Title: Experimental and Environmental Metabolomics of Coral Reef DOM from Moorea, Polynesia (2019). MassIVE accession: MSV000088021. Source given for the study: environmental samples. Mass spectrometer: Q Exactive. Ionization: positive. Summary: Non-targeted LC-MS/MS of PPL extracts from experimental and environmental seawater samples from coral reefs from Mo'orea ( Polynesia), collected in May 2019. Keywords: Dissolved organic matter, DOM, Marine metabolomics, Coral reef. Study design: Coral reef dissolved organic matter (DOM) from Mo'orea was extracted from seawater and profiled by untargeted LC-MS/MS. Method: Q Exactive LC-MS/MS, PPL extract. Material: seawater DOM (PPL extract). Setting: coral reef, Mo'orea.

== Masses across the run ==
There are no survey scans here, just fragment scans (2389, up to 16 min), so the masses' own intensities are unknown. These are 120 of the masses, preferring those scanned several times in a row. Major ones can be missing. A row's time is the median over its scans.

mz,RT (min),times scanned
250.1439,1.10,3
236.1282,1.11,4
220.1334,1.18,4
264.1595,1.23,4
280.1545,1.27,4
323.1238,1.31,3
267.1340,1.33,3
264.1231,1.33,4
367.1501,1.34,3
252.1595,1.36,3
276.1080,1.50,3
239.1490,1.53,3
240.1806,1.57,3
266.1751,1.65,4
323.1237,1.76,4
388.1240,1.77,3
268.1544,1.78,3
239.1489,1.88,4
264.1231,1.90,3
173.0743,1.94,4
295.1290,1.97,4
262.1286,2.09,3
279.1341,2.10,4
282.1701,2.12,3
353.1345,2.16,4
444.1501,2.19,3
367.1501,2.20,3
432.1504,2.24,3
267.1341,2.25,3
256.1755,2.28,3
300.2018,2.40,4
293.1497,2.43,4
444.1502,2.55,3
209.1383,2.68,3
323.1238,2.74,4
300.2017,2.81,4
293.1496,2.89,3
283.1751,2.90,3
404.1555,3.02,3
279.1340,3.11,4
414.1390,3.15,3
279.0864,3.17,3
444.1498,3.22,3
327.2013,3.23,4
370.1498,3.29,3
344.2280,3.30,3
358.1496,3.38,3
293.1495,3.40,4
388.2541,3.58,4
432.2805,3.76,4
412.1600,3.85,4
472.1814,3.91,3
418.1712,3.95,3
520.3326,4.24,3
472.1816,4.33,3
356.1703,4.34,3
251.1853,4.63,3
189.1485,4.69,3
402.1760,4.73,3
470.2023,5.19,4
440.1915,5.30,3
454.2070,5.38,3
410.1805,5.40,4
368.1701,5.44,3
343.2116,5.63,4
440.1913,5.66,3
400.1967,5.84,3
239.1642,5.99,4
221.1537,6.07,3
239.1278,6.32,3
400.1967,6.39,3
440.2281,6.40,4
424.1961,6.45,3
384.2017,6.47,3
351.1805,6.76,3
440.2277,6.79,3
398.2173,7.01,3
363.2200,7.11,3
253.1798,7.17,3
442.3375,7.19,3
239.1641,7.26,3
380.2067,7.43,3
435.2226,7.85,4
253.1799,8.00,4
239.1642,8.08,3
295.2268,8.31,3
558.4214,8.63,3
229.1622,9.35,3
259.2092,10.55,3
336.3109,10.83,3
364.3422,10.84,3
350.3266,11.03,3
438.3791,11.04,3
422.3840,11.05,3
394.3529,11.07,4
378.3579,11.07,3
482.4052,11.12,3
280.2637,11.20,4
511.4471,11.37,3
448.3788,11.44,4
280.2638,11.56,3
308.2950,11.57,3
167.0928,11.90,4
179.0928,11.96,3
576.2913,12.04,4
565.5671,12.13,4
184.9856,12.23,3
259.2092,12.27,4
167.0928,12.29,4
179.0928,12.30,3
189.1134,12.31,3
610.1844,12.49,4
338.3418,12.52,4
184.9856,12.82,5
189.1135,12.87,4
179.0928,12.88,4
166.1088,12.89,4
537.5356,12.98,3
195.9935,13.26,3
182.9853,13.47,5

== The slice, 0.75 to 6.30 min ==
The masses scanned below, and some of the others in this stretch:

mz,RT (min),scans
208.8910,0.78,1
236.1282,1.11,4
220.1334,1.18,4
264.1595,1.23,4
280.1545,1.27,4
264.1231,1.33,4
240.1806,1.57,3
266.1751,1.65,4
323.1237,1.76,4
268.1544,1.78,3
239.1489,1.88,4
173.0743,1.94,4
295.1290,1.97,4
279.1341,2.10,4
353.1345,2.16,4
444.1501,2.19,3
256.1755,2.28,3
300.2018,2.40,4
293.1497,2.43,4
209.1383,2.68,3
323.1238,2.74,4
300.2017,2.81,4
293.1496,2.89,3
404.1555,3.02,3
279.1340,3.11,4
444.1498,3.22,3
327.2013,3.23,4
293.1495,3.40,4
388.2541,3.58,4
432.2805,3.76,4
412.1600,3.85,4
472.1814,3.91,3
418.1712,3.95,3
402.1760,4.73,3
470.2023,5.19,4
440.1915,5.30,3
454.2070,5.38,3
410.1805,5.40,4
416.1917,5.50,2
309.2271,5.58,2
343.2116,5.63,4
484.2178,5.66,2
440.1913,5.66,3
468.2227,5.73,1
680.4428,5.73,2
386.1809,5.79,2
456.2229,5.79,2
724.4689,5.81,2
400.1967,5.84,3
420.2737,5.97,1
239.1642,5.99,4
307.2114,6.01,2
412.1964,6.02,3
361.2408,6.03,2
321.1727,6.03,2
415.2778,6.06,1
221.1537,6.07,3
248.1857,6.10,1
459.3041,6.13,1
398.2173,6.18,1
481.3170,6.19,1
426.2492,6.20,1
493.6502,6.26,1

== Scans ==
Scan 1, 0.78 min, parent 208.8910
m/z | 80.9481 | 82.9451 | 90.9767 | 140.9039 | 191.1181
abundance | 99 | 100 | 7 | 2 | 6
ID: Likely inorganic or metal-containing ion. (p = 0.80)

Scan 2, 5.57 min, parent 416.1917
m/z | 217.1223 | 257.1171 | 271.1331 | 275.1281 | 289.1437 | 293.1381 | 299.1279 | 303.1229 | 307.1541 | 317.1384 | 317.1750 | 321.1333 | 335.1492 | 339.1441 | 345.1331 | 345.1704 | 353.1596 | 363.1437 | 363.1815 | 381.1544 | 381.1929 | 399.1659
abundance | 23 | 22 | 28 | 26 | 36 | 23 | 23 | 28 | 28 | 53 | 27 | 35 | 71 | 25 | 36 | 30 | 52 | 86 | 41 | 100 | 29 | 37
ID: Likely formula C19H26O9 ([M+NH4]+, ion C19H30NO9+). (p = 0.90).
Peak formulas, by exact mass:
  399.1659: C19H27O9+ (loss of NH3)
  381.1544: C19H25O8+ (loss of H2O + NH3)
  363.1437: C19H23O7+ (loss of 2 H2O + NH3)
  353.1596: C18H25O7+ (loss of CH5NO2)
  345.1331: C19H21O6+
  339.1441: C17H23O7+ (loss of C2H7NO2)
  335.1492: C18H23O6+
  321.1333: C17H21O6+
  317.1384: C18H21O5+
  307.1541: C17H23O5+
  303.1229: C17H19O5+
  299.1279: C18H19O4+
  293.1381: C16H21O5+
  289.1437: C17H21O4+
  275.1281: C16H19O4+
  271.1331: C17H19O3+
  257.1171: C16H17O3+
  217.1223: C14H17O2+

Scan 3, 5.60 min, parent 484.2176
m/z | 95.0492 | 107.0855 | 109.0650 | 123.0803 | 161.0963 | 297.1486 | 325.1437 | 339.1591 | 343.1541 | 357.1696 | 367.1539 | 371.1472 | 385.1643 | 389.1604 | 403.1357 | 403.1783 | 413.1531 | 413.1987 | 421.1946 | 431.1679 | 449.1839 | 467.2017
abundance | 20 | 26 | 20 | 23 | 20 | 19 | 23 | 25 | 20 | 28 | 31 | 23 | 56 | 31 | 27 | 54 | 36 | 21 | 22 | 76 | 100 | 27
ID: The ion is C23H34NO10+. (p = 0.95).
Peak formulas, by exact mass:
  421.1946: C18H31NO10+•
  389.1604: C21H25O7+
  385.1643: C22H25O6+
  367.1539: C22H23O5+
  357.1696: C21H25O5+
  343.1541: C20H23O5+
  339.1591: C21H23O4+
  325.1437: C20H21O4+
  161.0963: C11H13O+
  123.0803: C8H11O+
  109.0650: C7H9O+
  107.0855: C8H11+
  95.0492: C6H7O+

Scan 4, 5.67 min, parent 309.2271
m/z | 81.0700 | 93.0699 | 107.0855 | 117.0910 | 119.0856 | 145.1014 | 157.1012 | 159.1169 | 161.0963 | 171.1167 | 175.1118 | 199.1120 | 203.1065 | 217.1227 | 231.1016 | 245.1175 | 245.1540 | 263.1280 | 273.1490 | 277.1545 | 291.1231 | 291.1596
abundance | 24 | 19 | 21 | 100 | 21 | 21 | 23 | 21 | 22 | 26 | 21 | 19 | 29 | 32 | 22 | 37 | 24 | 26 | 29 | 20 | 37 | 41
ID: Likely formula C15H32O6 ([M+H]+, ion C15H33O6+).

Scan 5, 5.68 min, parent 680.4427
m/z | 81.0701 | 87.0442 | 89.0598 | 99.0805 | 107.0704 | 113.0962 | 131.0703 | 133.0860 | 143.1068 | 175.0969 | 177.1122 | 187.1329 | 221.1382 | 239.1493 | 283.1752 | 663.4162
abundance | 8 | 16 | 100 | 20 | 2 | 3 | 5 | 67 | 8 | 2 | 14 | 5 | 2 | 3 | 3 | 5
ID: [M+NH4]+ of C30H62O15; a weak lead is OCCOCCOCCOCCOCCOCCOCCCCOCCOCCOCCOCCOCCOCCOCCO or something close to it. (p = 0.52). Likely class: Organooxygen compounds.
Peak formulas, by exact mass:
  663.4162: C30H63O15+ (loss of NH3)
  187.1329: C10H19O3+
  177.1122: C8H17O4+
  143.1068: C8H15O2+
  133.0860: C6H13O3+
  131.0703: C6H11O3+
  99.0805: C6H11O+
  89.0598: C4H9O2+
  87.0442: C4H7O2+
  81.0701: C6H9+

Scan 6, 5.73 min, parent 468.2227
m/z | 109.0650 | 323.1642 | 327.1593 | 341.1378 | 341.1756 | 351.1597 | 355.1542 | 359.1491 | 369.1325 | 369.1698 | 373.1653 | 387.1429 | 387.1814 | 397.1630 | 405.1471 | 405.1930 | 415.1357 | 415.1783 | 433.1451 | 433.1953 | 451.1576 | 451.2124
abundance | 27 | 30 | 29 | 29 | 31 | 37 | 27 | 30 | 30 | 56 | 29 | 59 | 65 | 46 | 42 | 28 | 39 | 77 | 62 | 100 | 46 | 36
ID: Likely formula C23H30O9 ([M+NH4]+, ion C23H34NO9+). (p = 0.92).
Peak formulas, by exact mass:
  387.1814: C22H27O6+
  387.1429: C21H23O7+
  373.1653: C21H25O6+
  369.1698: C22H25O5+
  369.1325: C21H21O6+
  359.1491: C20H23O6+
  355.1542: C21H23O5+
  351.1597: C22H23O4+
  341.1756: C21H25O4+
  341.1378: C20H21O5+
  327.1593: C20H23O4+
  323.1642: C21H23O3+
  109.0650: C7H9O+

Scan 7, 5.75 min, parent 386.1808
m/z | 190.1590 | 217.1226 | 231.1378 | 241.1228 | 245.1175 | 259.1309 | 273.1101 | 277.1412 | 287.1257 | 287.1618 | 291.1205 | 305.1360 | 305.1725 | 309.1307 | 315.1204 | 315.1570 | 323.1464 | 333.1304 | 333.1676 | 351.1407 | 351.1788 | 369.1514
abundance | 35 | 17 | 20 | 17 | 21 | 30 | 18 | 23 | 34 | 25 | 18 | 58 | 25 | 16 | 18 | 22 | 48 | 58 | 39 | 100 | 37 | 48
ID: The ion is C18H28NO8+. This scan alone may not settle the call.

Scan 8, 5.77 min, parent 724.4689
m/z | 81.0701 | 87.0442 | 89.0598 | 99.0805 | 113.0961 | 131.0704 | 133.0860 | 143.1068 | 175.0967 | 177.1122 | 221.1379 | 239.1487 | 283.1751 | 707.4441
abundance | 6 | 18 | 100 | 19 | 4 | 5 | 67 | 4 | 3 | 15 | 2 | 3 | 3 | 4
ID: Tentative composition C32H70NO16+. (p = 0.59).
Possible structures for C32H66O16 [M+NH4]+ (probability):
  OCCOCCOCCOCCOCCOCCOCCOCCCCOCCOCCOCCOCCOCCOCCOCCO (in silico): 0.11
  CCOCCOCCOCCOCCOCCOCCOCCOCCOCCOCCOCCOCCOCCOCCOCCO: 0.04
  other: 0.85
Peak formulas, by exact mass:
  707.4441: C32H67O16+ (loss of NH3)
  177.1122: C8H17O4+
  143.1068: C8H15O2+
  133.0860: C6H13O3+
  131.0704: C6H11O3+
  99.0805: C6H11O+
  89.0598: C4H9O2+
  87.0442: C4H7O2+
  81.0701: C6H9+

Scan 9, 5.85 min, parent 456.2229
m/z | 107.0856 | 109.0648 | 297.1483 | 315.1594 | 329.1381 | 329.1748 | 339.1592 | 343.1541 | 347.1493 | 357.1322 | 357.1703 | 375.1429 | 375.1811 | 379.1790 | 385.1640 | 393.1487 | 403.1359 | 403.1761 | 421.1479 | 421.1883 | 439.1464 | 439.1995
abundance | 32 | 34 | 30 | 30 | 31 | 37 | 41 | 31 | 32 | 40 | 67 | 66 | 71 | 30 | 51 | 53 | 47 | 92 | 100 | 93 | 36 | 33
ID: Likely formula C22H30O9 ([M+NH4]+, ion C22H34NO9+). (p = 0.95).
Peak formulas, by exact mass:
  403.1761: C22H27O7+ (loss of 2 H2O + NH3)
  385.1640: C22H25O6+
  375.1811: C21H27O6+
  375.1429: C20H23O7+
  357.1703: C21H25O5+
  347.1493: C19H23O6+
  343.1541: C20H23O5+
  339.1592: C21H23O4+
  329.1748: C20H25O4+
  329.1381: C19H21O5+
  315.1594: C19H23O4+
  297.1483: C19H21O3+
  109.0648: C7H9O+
  107.0856: C8H11+

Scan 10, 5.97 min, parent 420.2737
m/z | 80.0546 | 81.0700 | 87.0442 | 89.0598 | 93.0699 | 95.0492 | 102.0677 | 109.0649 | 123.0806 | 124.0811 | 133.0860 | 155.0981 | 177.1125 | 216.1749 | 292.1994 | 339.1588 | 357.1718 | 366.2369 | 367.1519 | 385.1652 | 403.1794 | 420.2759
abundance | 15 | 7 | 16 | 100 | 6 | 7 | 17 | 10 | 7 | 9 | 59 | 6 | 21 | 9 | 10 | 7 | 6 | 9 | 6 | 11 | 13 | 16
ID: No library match. Ranked ion formulas (unconfirmed): C24H38NO5+, score 0.13. Fragments with one fitting formula: 133.0860 C6H13O3+, 123.0806 C8H11O+, 109.0649 C7H9O+, 95.0492 C6H7O+, 93.0699 C7H9+, 89.0598 C4H9O2+, 87.0442 C4H7O2+, 81.0700 C6H9+. Often a marker: 133.0860 (polyethylene glycol unit), 89.0598 (polyethylene glycol unit); isomers are possible.

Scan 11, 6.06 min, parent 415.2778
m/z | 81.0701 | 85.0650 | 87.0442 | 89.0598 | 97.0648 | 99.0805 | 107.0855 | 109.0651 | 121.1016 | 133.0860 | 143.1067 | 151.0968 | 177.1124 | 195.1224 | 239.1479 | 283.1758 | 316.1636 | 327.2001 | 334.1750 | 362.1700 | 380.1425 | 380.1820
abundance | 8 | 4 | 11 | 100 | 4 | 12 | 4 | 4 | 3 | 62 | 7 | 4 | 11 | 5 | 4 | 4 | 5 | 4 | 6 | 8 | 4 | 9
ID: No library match. Formula: undetermined. Fragments with one fitting formula: 143.1067 C8H15O2+, 133.0860 C6H13O3+, 99.0805 C6H11O+, 89.0598 C4H9O2+, 87.0442 C4H7O2+, 81.0701 C6H9+. Often a marker: 133.0860 (polyethylene glycol unit), 89.0598 (polyethylene glycol unit); isomers are possible.

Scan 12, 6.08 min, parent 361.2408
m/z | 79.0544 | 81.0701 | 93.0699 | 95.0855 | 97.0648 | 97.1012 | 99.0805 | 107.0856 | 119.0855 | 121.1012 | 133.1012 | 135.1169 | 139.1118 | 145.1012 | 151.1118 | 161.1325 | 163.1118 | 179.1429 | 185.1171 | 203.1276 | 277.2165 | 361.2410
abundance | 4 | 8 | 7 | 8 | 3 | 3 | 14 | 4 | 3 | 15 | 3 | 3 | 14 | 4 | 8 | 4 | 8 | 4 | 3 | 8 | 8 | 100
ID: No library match. Ranked ion formulas (unconfirmed): C19H37O4S+, score 0.56. Top candidate: [M+H]+ of C19H36O4S. Under C19H37O4S+: peaks explained: 277.2165 C18H29O2+, 203.1276 C10H19O4+, 185.1171 C10H17O3+, 179.1429 C12H19O+, 163.1118 C11H15O+, 161.1325 C12H17+, 151.1118 C10H15O+, 145.1012 C11H13+, 139.1118 C9H15O+, 135.1169 C10H15+, 133.1012 C10H13+, 121.1012 C9H13+, 119.0855 C9H11+, 107.0856 C8H11+, 99.0805 C6H11O+, 97.1012 C7H13+, 97.0648 C6H9O+, 95.0855 C7H11+, 93.0699 C7H9+, 81.0701 C6H9+, 79.0544 C6H7+.

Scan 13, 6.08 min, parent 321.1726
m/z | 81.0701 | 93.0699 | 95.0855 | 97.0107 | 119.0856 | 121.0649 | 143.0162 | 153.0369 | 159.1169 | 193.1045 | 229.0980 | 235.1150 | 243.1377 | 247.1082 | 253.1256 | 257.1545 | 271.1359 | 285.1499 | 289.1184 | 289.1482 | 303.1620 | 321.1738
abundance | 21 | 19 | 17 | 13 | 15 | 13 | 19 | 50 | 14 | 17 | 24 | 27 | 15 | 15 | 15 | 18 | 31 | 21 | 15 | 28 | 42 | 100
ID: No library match. Ranked ion formulas (unconfirmed): C15H29O5S+, score 0.52. Top candidate: [M+H]+ of C15H28O5S. Under C15H29O5S+: fragment formulas: 303.1620 C15H27O4S+, 271.1359 C14H23O3S+, 253.1256 C14H21O2S+, 235.1150 C14H19OS+, 193.1045 C12H17S+, 159.1169 C12H15+, 153.0369 C8H9OS+, 143.0162 C6H7O2S+, 121.0649 C8H9O+, 119.0856 C9H11+, 97.0107 C5H5S+, 95.0855 C7H11+, 93.0699 C7H9+, 81.0701 C6H9+. Losses from the precursor: H2O to 303.1620.

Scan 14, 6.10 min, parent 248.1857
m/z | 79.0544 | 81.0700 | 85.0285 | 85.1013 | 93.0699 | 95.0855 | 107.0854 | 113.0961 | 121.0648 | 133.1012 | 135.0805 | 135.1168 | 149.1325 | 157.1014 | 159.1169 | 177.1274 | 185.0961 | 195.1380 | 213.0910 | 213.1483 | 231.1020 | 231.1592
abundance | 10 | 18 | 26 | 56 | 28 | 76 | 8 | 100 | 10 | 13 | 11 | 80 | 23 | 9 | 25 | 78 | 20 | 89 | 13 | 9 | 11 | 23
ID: Likely formula C12H22O4 ([M+NH4]+, ion C12H26NO4+). (p = 1.00).
Peak formulas, by exact mass:
  231.1592: C12H23O4+ (loss of NH3)
  213.1483: C12H21O3+ (loss of H2O + NH3)
  195.1380: C12H19O2+ (loss of 2 H2O + NH3)
  177.1274: C12H17O+
  159.1169: C12H15+
  149.1325: C11H17+
  135.1168: C10H15+
  135.0805: C9H11O+
  133.1012: C10H13+
  121.0648: C8H9O+
  113.0961: C7H13O+
  107.0854: C8H11+
  95.0855: C7H11+
  93.0699: C7H9+
  85.1013: C6H13+
  85.0285: C4H5O2+
  81.0700: C6H9+
  79.0544: C6H7+

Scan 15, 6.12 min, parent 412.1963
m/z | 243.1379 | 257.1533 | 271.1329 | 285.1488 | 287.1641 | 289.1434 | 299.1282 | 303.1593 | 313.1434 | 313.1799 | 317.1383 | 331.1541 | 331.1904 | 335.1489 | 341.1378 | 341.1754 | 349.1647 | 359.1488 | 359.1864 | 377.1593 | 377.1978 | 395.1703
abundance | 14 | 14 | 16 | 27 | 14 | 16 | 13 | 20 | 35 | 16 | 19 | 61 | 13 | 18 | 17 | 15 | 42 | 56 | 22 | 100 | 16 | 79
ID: Likely formula C20H26O8 ([M+NH4]+, ion C20H30NO8+). (p = 0.99).
Peak formulas, by exact mass:
  395.1703: C20H27O8+ (loss of NH3)
  377.1593: C20H25O7+ (loss of H2O + NH3)
  359.1488: C20H23O6+ (loss of 2 H2O + NH3)
  349.1647: C19H25O6+ (loss of CH5NO2)
  341.1378: C20H21O5+
  335.1489: C18H23O6+ (loss of C2H7NO2)
  331.1541: C19H23O5+
  317.1383: C18H21O5+
  313.1434: C19H21O4+
  303.1593: C18H23O4+
  299.1282: C18H19O4+
  289.1434: C17H21O4+
  287.1641: C18H23O3+
  285.1488: C18H21O3+
  271.1329: C17H19O3+
  257.1533: C17H21O2+
  243.1379: C16H19O2+

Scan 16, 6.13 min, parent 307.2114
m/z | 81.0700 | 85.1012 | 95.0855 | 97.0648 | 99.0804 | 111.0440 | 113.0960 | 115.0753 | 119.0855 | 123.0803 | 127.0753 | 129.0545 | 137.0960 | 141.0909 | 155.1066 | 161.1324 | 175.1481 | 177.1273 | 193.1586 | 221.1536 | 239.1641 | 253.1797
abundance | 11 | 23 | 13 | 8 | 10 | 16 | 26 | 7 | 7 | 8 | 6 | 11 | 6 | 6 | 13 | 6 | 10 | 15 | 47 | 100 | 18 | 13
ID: The ion is C15H31O6+. This ion alone may not settle the call. (p = 0.95).
Peak formulas, by exact mass:
  253.1797: C15H25O3+ (loss of 3 H2O)
  239.1641: C14H23O3+
  221.1536: C14H21O2+
  193.1586: C13H21O+
  177.1273: C12H17O+
  175.1481: C13H19+
  161.1324: C12H17+
  155.1066: C9H15O2+
  141.0909: C8H13O2+
  137.0960: C9H13O+
  129.0545: C6H9O3+
  127.0753: C7H11O2+
  123.0803: C8H11O+
  119.0855: C9H11+
  115.0753: C6H11O2+
  113.0960: C7H13O+
  111.0440: C6H7O2+
  99.0804: C6H11O+
  97.0648: C6H9O+
  95.0855: C7H11+
  85.1012: C6H13+
  81.0700: C6H9+

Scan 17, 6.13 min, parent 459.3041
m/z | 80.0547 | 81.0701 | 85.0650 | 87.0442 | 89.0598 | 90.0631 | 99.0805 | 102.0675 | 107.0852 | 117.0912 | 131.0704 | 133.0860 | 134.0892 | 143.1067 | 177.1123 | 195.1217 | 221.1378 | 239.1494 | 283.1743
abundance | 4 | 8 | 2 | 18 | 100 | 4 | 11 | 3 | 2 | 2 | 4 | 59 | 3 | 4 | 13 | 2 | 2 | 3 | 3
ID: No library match. Formula: undetermined. Fragments with one fitting formula: 133.0860 C6H13O3+, 99.0805 C6H11O+, 89.0598 C4H9O2+, 87.0442 C4H7O2+, 81.0701 C6H9+. Often a marker: 133.0860 (polyethylene glycol unit), 89.0598 (polyethylene glycol unit); isomers are possible.

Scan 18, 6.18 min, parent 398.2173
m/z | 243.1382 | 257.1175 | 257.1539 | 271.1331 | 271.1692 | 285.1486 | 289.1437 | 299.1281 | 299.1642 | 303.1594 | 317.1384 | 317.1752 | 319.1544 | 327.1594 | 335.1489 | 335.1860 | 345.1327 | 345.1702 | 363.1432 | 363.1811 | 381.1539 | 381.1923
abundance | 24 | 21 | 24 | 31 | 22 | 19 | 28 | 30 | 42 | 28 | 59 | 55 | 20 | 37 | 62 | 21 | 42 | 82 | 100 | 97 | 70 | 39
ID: Likely formula C20H28O7 ([M+NH4]+, ion C20H32NO7+). (p = 0.97).
Peak formulas, by exact mass:
  363.1811: C20H27O6+ (loss of H2O + NH3)
  345.1702: C20H25O5+ (loss of 2 H2O + NH3)
  335.1860: C19H27O5+ (loss of CH5NO2)
  335.1489: C18H23O6+
  327.1594: C20H23O4+
  319.1544: C18H23O5+
  317.1752: C19H25O4+
  317.1384: C18H21O5+
  303.1594: C18H23O4+
  299.1642: C19H23O3+
  299.1281: C18H19O4+
  289.1437: C17H21O4+
  285.1486: C18H21O3+
  271.1692: C18H23O2+
  271.1331: C17H19O3+
  257.1539: C17H21O2+

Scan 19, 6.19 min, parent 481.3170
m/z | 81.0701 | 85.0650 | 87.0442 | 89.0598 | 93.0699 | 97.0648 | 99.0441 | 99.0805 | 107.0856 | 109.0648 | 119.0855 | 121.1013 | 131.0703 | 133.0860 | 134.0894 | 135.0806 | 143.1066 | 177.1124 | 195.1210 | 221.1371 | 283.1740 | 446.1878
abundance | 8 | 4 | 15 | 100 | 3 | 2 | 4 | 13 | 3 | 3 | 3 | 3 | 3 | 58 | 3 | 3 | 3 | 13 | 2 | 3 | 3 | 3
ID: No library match. Ranked ion formulas (unconfirmed): C27H45O7+, score 0.47. Fragments with one fitting formula: 133.0860 C6H13O3+, 99.0805 C6H11O+, 89.0598 C4H9O2+, 87.0442 C4H7O2+, 81.0701 C6H9+. Often a marker: 133.0860 (polyethylene glycol unit), 89.0598 (polyethylene glycol unit); isomers are possible.

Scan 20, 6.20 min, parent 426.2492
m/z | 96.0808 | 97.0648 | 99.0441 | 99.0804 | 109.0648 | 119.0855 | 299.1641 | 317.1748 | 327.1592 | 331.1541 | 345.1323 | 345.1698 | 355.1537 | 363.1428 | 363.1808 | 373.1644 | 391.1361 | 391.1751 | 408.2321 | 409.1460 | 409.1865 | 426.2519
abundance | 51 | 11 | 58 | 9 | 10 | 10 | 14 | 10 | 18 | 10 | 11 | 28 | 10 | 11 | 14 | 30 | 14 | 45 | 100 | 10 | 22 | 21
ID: Tentative composition C22H36NO7+. This scan alone may not settle the call. Much of the strong signal is not assigned to this ion.

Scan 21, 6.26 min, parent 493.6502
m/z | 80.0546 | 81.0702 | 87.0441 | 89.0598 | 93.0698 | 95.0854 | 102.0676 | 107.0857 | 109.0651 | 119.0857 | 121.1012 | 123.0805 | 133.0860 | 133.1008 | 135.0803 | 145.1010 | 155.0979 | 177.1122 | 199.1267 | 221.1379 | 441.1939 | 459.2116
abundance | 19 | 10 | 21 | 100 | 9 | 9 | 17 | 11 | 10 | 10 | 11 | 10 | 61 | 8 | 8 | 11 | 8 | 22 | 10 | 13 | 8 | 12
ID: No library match. Formula: undetermined. Fragments with one fitting formula: 145.1010 C11H13+, 135.0803 C9H11O+, 133.1008 C10H13+, 133.0860 C6H13O3+, 123.0805 C8H11O+, 121.1012 C9H13+, 119.0857 C9H11+, 109.0651 C7H9O+, 107.0857 C8H11+, 95.0854 C7H11+, 93.0698 C7H9+, 89.0598 C4H9O2+, 87.0441 C4H7O2+, 81.0702 C6H9+. Often a marker: 133.0860 (polyethylene glycol unit), 89.0598 (polyethylene glycol unit); isomers are possible.

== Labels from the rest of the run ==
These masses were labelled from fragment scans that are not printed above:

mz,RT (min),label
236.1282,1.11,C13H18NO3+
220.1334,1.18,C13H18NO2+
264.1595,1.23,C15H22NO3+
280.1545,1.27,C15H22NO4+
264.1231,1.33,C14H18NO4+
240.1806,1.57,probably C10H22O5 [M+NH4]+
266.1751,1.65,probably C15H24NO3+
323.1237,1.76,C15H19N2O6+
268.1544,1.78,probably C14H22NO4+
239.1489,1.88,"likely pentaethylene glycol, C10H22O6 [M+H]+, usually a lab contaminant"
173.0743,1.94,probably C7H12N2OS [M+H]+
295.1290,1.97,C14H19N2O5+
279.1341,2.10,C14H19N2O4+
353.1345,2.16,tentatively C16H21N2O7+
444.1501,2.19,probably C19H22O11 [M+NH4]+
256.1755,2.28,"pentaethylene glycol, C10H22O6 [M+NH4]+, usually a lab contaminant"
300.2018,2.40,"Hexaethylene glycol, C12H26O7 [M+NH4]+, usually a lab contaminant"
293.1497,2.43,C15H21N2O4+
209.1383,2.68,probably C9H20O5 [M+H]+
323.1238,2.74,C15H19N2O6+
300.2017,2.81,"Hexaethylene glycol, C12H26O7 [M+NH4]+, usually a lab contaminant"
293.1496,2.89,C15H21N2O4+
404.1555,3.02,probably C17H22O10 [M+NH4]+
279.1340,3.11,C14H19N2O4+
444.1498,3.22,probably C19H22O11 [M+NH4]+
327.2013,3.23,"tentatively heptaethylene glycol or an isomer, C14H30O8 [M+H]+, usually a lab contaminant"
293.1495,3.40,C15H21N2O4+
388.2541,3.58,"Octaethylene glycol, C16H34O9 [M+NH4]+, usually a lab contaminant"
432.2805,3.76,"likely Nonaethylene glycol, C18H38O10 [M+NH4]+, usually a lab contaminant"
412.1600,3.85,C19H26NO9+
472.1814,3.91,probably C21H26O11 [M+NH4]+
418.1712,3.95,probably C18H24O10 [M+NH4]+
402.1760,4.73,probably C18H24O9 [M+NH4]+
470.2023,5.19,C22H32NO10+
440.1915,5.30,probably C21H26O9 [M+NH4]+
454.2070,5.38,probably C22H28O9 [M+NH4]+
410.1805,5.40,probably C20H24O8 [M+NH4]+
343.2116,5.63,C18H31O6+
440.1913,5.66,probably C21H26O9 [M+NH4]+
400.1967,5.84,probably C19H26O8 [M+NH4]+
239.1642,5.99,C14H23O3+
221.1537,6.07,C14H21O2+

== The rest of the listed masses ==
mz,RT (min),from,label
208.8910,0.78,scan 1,probably an inorganic or metal-containing ion
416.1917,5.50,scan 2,probably C19H26O9 [M+NH4]+
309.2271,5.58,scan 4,probably C15H32O6 [M+H]+
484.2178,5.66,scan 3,C23H34NO10+
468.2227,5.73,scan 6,probably C23H30O9 [M+NH4]+
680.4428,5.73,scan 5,"tentatively OCCOCCOCCOCCOCCOCCOCCCCOCCOCCOCCOCCOCCOCCOCCO or an isomer, C30H62O15 [M+NH4]+, usually a lab contaminant"
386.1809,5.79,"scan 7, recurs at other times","probably C18H28NO8+ (perhaps background, or a peak's tail)"
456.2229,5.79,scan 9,probably C22H30O9 [M+NH4]+
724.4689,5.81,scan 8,"tentatively C32H70NO16+, in a PEG-type series, so probably a contaminant"
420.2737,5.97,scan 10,unlabelled
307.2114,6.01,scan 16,probably C15H31O6+
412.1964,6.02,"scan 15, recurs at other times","probably C20H26O8 [M+NH4]+ (perhaps background, or a peak's tail)"
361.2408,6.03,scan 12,unlabelled
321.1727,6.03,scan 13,unlabelled
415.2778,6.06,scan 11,unlabelled
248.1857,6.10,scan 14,probably C12H22O4 [M+NH4]+
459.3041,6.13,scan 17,unlabelled
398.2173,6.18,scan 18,probably C20H28O7 [M+NH4]+
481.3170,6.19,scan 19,unlabelled
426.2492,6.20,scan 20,tentatively C22H36NO7+ (the spectrum may be mixed)
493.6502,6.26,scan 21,unlabelled